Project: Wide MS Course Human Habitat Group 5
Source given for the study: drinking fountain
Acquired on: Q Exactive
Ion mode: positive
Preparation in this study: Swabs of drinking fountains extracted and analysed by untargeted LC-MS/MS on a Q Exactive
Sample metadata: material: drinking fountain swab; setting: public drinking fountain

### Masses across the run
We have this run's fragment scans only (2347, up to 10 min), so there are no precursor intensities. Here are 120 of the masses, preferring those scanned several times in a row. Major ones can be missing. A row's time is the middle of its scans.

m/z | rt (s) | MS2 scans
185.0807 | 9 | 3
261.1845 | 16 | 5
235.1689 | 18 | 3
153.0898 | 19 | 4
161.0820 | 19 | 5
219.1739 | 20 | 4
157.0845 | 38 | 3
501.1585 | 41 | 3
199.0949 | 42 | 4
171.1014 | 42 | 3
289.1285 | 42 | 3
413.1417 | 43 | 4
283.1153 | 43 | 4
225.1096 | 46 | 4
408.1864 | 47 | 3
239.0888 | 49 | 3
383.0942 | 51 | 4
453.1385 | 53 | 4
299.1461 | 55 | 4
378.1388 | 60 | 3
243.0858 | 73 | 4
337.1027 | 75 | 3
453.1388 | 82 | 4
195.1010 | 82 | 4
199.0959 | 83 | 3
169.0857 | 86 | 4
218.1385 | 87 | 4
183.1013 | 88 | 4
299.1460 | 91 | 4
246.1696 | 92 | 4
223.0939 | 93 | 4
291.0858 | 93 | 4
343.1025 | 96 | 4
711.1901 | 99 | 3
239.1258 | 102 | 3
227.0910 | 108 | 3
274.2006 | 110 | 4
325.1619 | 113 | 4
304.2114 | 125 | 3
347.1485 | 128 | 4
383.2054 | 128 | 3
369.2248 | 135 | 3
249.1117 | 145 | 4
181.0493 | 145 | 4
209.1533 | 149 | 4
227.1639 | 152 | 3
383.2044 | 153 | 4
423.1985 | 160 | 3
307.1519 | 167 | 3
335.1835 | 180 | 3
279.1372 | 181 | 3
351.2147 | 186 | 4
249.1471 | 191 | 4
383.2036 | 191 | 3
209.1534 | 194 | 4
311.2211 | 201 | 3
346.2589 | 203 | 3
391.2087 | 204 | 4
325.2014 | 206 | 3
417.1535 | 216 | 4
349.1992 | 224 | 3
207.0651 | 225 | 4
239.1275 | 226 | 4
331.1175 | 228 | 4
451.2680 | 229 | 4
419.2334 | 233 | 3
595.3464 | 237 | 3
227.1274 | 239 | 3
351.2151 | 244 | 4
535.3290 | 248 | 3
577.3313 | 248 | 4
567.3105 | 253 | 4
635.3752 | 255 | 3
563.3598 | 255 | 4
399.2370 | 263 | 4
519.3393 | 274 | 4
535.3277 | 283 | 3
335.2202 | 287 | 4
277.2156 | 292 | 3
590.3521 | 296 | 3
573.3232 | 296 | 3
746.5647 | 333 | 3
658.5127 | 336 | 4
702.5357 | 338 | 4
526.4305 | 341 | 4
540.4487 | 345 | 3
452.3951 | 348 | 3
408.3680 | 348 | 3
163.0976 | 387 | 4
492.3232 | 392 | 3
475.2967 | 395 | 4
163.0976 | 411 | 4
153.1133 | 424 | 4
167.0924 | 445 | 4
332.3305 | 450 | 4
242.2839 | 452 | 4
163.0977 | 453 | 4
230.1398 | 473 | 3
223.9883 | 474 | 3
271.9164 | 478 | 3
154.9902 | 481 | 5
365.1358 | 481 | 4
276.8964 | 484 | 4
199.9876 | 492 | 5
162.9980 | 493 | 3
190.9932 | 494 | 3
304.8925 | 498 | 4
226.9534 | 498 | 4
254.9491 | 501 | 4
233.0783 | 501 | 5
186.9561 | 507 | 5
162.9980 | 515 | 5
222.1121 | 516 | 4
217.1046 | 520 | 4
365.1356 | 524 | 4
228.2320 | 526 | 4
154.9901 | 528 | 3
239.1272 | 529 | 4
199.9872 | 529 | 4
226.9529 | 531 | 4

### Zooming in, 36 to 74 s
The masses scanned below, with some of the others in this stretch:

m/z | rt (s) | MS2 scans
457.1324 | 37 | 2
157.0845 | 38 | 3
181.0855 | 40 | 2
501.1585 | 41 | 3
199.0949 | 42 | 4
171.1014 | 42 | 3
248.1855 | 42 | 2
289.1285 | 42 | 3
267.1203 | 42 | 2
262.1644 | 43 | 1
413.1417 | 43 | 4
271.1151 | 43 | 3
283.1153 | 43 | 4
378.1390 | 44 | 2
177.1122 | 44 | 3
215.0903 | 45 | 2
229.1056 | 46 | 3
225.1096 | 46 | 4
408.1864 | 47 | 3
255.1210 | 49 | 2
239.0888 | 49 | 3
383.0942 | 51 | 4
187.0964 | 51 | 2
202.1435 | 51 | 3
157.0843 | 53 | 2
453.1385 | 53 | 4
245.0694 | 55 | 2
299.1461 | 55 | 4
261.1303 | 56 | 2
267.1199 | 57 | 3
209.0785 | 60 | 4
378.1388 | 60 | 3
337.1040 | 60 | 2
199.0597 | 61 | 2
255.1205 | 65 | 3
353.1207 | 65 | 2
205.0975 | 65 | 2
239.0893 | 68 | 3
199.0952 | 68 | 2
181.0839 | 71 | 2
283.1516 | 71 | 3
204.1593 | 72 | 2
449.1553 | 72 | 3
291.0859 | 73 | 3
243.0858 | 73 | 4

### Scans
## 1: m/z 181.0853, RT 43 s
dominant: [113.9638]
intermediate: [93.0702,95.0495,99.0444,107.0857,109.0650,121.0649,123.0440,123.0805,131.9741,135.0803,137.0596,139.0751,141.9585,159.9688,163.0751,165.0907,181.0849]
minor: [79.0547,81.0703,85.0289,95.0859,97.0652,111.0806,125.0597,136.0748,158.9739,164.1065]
Tentative composition C10H13O3+.
Peak formulas, by exact mass:
- 181.0849 C10H13O3+ precursor
- 163.0751 C10H11O2+ (loss of H2O)
- 139.0751 C8H11O2+ (loss of C2H2O)
- 137.0596 C8H9O2+ (loss of C2H4O)
- 125.0597 C7H9O2+ (loss of C3H4O)
- 123.0440 C7H7O2+ (loss of C3H6O)
- 121.0649 C8H9O+ (loss of C2H4O2)
- 111.0806 C7H11O+ (loss of C3H2O2)
- 109.0650 C7H9O+ (loss of C3H4O2)
- 107.0857 C8H11+ (loss of C2H2O3)
- 99.0444 C5H7O2+ (loss of C5H6O)
- 97.0652 C6H9O+ (loss of C4H4O2)
- 95.0859 C7H11+ (loss of C3H2O3)
- 95.0495 C6H7O+ (loss of C4H6O2)
- 93.0702 C7H9+ (loss of C3H4O3)
- 85.0289 C4H5O2+ (loss of C6H8O)
- 81.0703 C6H9+
- 79.0547 C6H7+

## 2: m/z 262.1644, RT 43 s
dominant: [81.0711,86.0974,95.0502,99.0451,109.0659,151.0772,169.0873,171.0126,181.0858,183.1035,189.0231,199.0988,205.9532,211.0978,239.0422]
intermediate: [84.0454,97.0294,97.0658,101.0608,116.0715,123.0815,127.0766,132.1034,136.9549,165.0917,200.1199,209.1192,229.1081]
Tentative composition C12H24NO5+. This scan alone may not settle the call.

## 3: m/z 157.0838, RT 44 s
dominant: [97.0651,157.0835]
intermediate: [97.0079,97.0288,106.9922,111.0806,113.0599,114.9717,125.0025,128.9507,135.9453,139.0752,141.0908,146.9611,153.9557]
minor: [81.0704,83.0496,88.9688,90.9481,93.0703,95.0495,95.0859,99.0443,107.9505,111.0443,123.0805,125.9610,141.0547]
Tentative composition C6H14NaO3+. This spectrum alone may not be enough to confirm it. Much of the strong signal is not assigned to this ion.

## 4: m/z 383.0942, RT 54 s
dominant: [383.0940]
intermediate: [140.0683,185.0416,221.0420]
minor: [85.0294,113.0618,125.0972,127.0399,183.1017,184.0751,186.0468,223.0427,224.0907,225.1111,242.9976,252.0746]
Ion C15H20NaO10+, likely [M+Na]+ of C15H20O10; structure open.
Peak formulas, by exact mass:
- 383.0940 C15H20NaO10+ precursor
- 223.0427 C5H12NaO8+
- 221.0420 C9H10NaO5+
- 185.0416 C6H10NaO5+
- 183.1017 C10H15O3+
- 127.0399 C6H7O3+
Structure candidates for C15H20O10 [M+Na]+, most likely first:
- Benzoic acid + 1O, 2MeO, O-Hex, COc1cc(C(=O)OC2OC(CO)C(O)C(O)C2O)cc(OC)c1O: 11%
- Glucosyringic acid, COc1cc(C(=O)O)cc(OC)c1OC1OC(CO)C(O)C(O)C1O: 10%
- COc1cc(C(=O)OC2OC(CO)C(O)C(O)C2O)cc(O)c1OC: 6%
- not listed: 73%

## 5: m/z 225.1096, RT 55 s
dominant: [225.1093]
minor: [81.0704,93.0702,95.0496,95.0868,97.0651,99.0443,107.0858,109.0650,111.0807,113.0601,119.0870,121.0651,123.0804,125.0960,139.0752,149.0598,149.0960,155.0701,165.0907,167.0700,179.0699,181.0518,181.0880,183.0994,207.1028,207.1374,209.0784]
Ion C10H18NaO4+, likely [M+Na]+ of C10H18O4; structure open. This scan alone may not settle the call.
Peak formulas, by exact mass:
- 225.1093 C10H18NaO4+ precursor
- 209.0784 C9H14NaO4+ (loss of CH4)
- 183.0994 C8H16NaO3+ (loss of C2H2O)
- 165.0907 C10H13O2+
- 155.0701 C8H11O3+
- 139.0752 C8H11O2+
- 121.0651 C8H9O+
- 113.0601 C6H9O2+
- 111.0807 C7H11O+
- 109.0650 C7H9O+
- 107.0858 C8H11+
- 99.0443 C5H7O2+
- 97.0651 C6H9O+
- 95.0496 C6H7O+
- 93.0702 C7H9+
- 81.0704 C6H9+

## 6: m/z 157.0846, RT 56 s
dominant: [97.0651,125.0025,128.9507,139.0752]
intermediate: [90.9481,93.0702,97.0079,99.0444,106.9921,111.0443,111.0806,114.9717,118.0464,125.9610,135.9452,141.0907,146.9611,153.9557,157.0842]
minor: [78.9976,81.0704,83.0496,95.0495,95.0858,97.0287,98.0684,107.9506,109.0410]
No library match. No confident formula. Precursor loses H2O to 139.0752. Fragments with one fitting formula: 111.0806 C7H11O+, 111.0443 C6H7O2+, 99.0444 C5H7O2+, 97.0651 C6H9O+, 97.0287 C5H5O2+, 95.0858 C7H11+, 95.0495 C6H7O+, 93.0702 C7H9+, 83.0496 C5H7O+, 81.0704 C6H9+.

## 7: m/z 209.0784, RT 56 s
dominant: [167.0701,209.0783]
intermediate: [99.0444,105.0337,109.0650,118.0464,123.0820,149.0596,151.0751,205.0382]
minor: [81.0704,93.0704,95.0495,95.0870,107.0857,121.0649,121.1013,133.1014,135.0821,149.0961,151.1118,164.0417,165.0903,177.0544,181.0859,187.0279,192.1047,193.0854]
Ion C9H14NaO4+, likely [M+Na]+ of C9H14O4; structure open. Another ion of the same compound would help confirm this.
Peak formulas, by exact mass:
- 209.0783 C9H14NaO4+ precursor
- 167.0701 C9H11O3+
- 151.0751 C9H11O2+
- 149.0596 C9H9O2+
- 121.0649 C8H9O+
- 109.0650 C7H9O+
- 107.0857 C8H11+
- 105.0337 C7H5O+
- 99.0444 C5H7O2+
- 95.0495 C6H7O+
- 93.0704 C7H9+
- 81.0704 C6H9+

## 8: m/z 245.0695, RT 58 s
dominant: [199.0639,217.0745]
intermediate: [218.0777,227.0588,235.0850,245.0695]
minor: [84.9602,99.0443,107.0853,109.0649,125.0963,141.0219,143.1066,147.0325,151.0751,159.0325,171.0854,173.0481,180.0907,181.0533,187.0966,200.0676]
Likely metal adduct ion.

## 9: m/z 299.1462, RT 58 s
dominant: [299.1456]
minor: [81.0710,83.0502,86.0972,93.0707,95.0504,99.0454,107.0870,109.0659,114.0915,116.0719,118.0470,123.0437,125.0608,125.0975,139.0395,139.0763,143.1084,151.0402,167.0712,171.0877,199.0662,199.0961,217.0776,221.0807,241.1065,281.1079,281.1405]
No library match. No confident formula. Fragments with one fitting formula: 171.0877 C6H11N4O2+, 114.0915 C6H12NO+, 86.0972 C5H12N+.

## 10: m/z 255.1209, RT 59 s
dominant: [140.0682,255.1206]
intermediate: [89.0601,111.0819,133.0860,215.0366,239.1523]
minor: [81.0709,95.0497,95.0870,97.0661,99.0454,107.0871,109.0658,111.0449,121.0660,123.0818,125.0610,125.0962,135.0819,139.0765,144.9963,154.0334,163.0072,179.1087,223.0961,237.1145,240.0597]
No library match. No confident formula. Fragments with one fitting formula: 133.0860 C6H13O3+, 89.0601 C4H9O2+. Commonly read as 133.0860 (polyethylene glycol unit), 89.0601 (polyethylene glycol unit), though other structures fit.

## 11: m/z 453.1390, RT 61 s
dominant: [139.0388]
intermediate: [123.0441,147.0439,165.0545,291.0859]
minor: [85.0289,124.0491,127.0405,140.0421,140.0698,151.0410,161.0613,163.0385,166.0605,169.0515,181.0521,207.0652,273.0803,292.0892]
Tentatively Catechin 7-O-glucopyranoside, OCC1OC(Oc2cc(O)c3c(c2)OC(c2ccc(O)c(O)c2)C(O)C3)C(O)C(O)C1O or a related isomer (C21H24O11, [M+H]+). Class: Flavonoids.
Peak formulas, by exact mass:
- 291.0859 C15H15O6+
- 207.0652 C11H11O4+
- 165.0545 C9H9O3+
- 147.0439 C9H7O2+
- 139.0388 C7H7O3+
- 123.0441 C7H7O2+

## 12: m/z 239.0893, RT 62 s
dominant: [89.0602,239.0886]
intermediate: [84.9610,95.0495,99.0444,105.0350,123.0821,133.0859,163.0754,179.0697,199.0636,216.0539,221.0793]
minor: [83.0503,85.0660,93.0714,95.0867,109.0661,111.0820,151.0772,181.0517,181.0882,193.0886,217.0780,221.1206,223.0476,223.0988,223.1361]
Tentative composition C10H16NaO5+. This scan alone may not settle the call.
Peak formulas, by exact mass:
- 239.0886 C10H16NaO5+ precursor
- 221.0793 C10H14NaO4+ (loss of H2O)
- 179.0697 C10H11O3+
- 163.0754 C10H11O2+
- 133.0859 C6H13O3+
- 99.0444 C5H7O2+
- 95.0495 C6H7O+
- 89.0602 C4H9O2+

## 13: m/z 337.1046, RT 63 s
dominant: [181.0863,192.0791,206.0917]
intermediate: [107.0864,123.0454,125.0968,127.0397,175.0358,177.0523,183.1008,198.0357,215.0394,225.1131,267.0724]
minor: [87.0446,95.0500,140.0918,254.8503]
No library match. No confident formula. Fragments with one fitting formula: 127.0397 C6H7O3+, 87.0446 C4H7O2+.

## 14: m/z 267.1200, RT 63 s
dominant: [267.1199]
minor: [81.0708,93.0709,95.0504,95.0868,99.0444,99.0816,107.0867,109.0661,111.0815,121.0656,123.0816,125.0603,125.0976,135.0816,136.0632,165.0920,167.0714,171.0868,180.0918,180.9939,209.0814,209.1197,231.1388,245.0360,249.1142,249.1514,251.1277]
Ion C12H20NaO5+, likely [M+Na]+ of C12H20O5; structure open.

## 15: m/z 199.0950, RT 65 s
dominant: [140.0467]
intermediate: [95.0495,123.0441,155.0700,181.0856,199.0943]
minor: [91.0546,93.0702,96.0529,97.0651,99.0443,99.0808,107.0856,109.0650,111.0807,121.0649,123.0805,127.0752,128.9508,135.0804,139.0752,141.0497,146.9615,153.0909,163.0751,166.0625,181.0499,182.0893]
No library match. No confident formula. Precursor loses H2O to 181.0856. Fragments with one fitting formula: 155.0700 C8H11O3+, 123.0441 C7H7O2+, 121.0649 C8H9O+, 111.0807 C7H11O+, 109.0650 C7H9O+, 99.0808 C6H11O+, 95.0495 C6H7O+, 93.0702 C7H9+.

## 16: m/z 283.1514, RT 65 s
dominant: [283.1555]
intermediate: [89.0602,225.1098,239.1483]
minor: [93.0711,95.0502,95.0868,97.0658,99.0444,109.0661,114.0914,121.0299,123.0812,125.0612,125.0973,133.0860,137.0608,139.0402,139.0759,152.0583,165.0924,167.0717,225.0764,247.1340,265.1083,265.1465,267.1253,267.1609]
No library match. No confident formula. Fragments with one fitting formula: 133.0860 C6H13O3+, 114.0914 C6H12NO+, 99.0444 C5H7O2+, 89.0602 C4H9O2+. Commonly read as 133.0860 (polyethylene glycol unit), 89.0602 (polyethylene glycol unit), though other structures fit.

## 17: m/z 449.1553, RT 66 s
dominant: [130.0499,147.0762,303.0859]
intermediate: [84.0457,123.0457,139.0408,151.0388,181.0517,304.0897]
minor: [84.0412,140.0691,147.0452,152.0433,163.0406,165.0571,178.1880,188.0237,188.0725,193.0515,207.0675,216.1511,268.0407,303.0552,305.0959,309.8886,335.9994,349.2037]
Ion C21H25N2O9+, likely [M+H]+ of C21H24N2O9; structure open.
Peak formulas, by exact mass:
- 303.0859 C16H15O6+
- 181.0517 C12H7NO+•
- 151.0388 C8H7O3+
- 147.0762 C5H11N2O3+
- 130.0499 C5H8NO3+
Structure candidates for C21H24N2O9 [M+H]+, most likely first:
- NC(=O)CCC(NCc1c(O)cc(O)c2c1OC(c1ccc(O)c(O)c1)C(O)C2)C(=O)O (in silico): 15%
- not listed: 85%

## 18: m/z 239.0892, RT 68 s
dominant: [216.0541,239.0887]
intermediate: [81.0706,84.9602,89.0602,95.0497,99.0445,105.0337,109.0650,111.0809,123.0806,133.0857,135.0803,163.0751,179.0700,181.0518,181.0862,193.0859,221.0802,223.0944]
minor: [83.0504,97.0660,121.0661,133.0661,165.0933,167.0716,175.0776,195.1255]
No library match. No confident formula. Precursor loses H2O to 221.0802. Fragments with one fitting formula: 133.0857 C6H13O3+, 111.0809 C7H11O+, 109.0650 C7H9O+, 99.0445 C5H7O2+, 95.0497 C6H7O+, 89.0602 C4H9O2+, 81.0706 C6H9+. Commonly read as 133.0857 (polyethylene glycol unit), 89.0602 (polyethylene glycol unit), though other structures fit.

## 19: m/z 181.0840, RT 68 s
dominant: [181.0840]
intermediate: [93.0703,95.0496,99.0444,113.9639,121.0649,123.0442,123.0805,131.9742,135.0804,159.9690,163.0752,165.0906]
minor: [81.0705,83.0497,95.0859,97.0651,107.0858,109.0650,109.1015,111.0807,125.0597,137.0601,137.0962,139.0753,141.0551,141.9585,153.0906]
Tentative composition C8H14NaO3+. This spectrum alone may not be enough to confirm it.

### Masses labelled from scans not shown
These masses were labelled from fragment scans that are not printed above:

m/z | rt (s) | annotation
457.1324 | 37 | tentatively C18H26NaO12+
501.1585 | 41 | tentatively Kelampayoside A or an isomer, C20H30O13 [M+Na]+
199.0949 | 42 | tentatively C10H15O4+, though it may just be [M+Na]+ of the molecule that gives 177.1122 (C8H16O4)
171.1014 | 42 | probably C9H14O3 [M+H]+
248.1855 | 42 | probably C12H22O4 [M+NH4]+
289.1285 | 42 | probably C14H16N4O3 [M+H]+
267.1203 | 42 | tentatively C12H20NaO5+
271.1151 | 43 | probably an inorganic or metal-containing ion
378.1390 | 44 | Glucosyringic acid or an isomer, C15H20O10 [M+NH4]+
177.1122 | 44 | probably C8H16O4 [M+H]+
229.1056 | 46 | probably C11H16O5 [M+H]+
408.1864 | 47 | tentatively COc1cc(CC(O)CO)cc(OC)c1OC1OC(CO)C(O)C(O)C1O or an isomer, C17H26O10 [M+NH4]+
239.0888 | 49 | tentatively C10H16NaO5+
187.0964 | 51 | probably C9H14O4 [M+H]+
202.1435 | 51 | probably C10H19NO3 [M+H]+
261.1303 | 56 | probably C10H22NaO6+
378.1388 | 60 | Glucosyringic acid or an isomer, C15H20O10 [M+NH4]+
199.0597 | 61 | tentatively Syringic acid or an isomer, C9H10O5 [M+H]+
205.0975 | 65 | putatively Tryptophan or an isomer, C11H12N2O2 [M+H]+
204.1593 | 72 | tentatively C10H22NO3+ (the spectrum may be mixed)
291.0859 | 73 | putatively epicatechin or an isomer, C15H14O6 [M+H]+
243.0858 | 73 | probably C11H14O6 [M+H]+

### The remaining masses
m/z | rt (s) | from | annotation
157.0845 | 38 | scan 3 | tentatively C6H14NaO3+ (the spectrum may be mixed)
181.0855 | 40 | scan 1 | tentatively C10H13O3+
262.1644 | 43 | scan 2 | tentatively C12H24NO5+
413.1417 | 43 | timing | probably [M+Na]+ of the molecule that gives 408.1864 (tentatively COc1cc(CC(O)CO)cc(OC)c1OC1OC(CO)C(O)C(O)C1O or an isomer)
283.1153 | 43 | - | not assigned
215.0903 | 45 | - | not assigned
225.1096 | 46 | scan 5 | probably C10H18O4 [M+Na]+
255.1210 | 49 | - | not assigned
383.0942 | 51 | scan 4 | probably C15H20O10 [M+Na]+
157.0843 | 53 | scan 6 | not assigned
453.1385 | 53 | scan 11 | tentatively Catechin 7-O-glucopyranoside or an isomer, C21H24O11 [M+H]+
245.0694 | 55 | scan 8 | probably a metal adduct ion
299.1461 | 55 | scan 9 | not assigned
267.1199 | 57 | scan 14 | probably C12H20O5 [M+Na]+
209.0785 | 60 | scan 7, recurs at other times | probably C9H14O4 [M+Na]+ (perhaps background, or a peak's tail)
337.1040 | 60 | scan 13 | not assigned
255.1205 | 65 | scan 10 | not assigned
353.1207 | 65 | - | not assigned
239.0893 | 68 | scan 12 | tentatively C10H16NaO5+
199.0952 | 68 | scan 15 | not assigned
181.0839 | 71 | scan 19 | tentatively C8H14NaO3+
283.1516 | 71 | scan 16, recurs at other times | not assigned (perhaps background, or a peak's tail)
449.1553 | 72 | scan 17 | probably C21H24N2O9 [M+H]+

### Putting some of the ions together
- At 47 s, 2 masses probably come from one molecule, tentatively COc1cc(CC(O)CO)cc(OC)c1OC1OC(CO)C(O)C(O)C1O or an isomer (C17H26O10): 408.1864 [M+NH4]+ and 413.1417 [M+Na]+.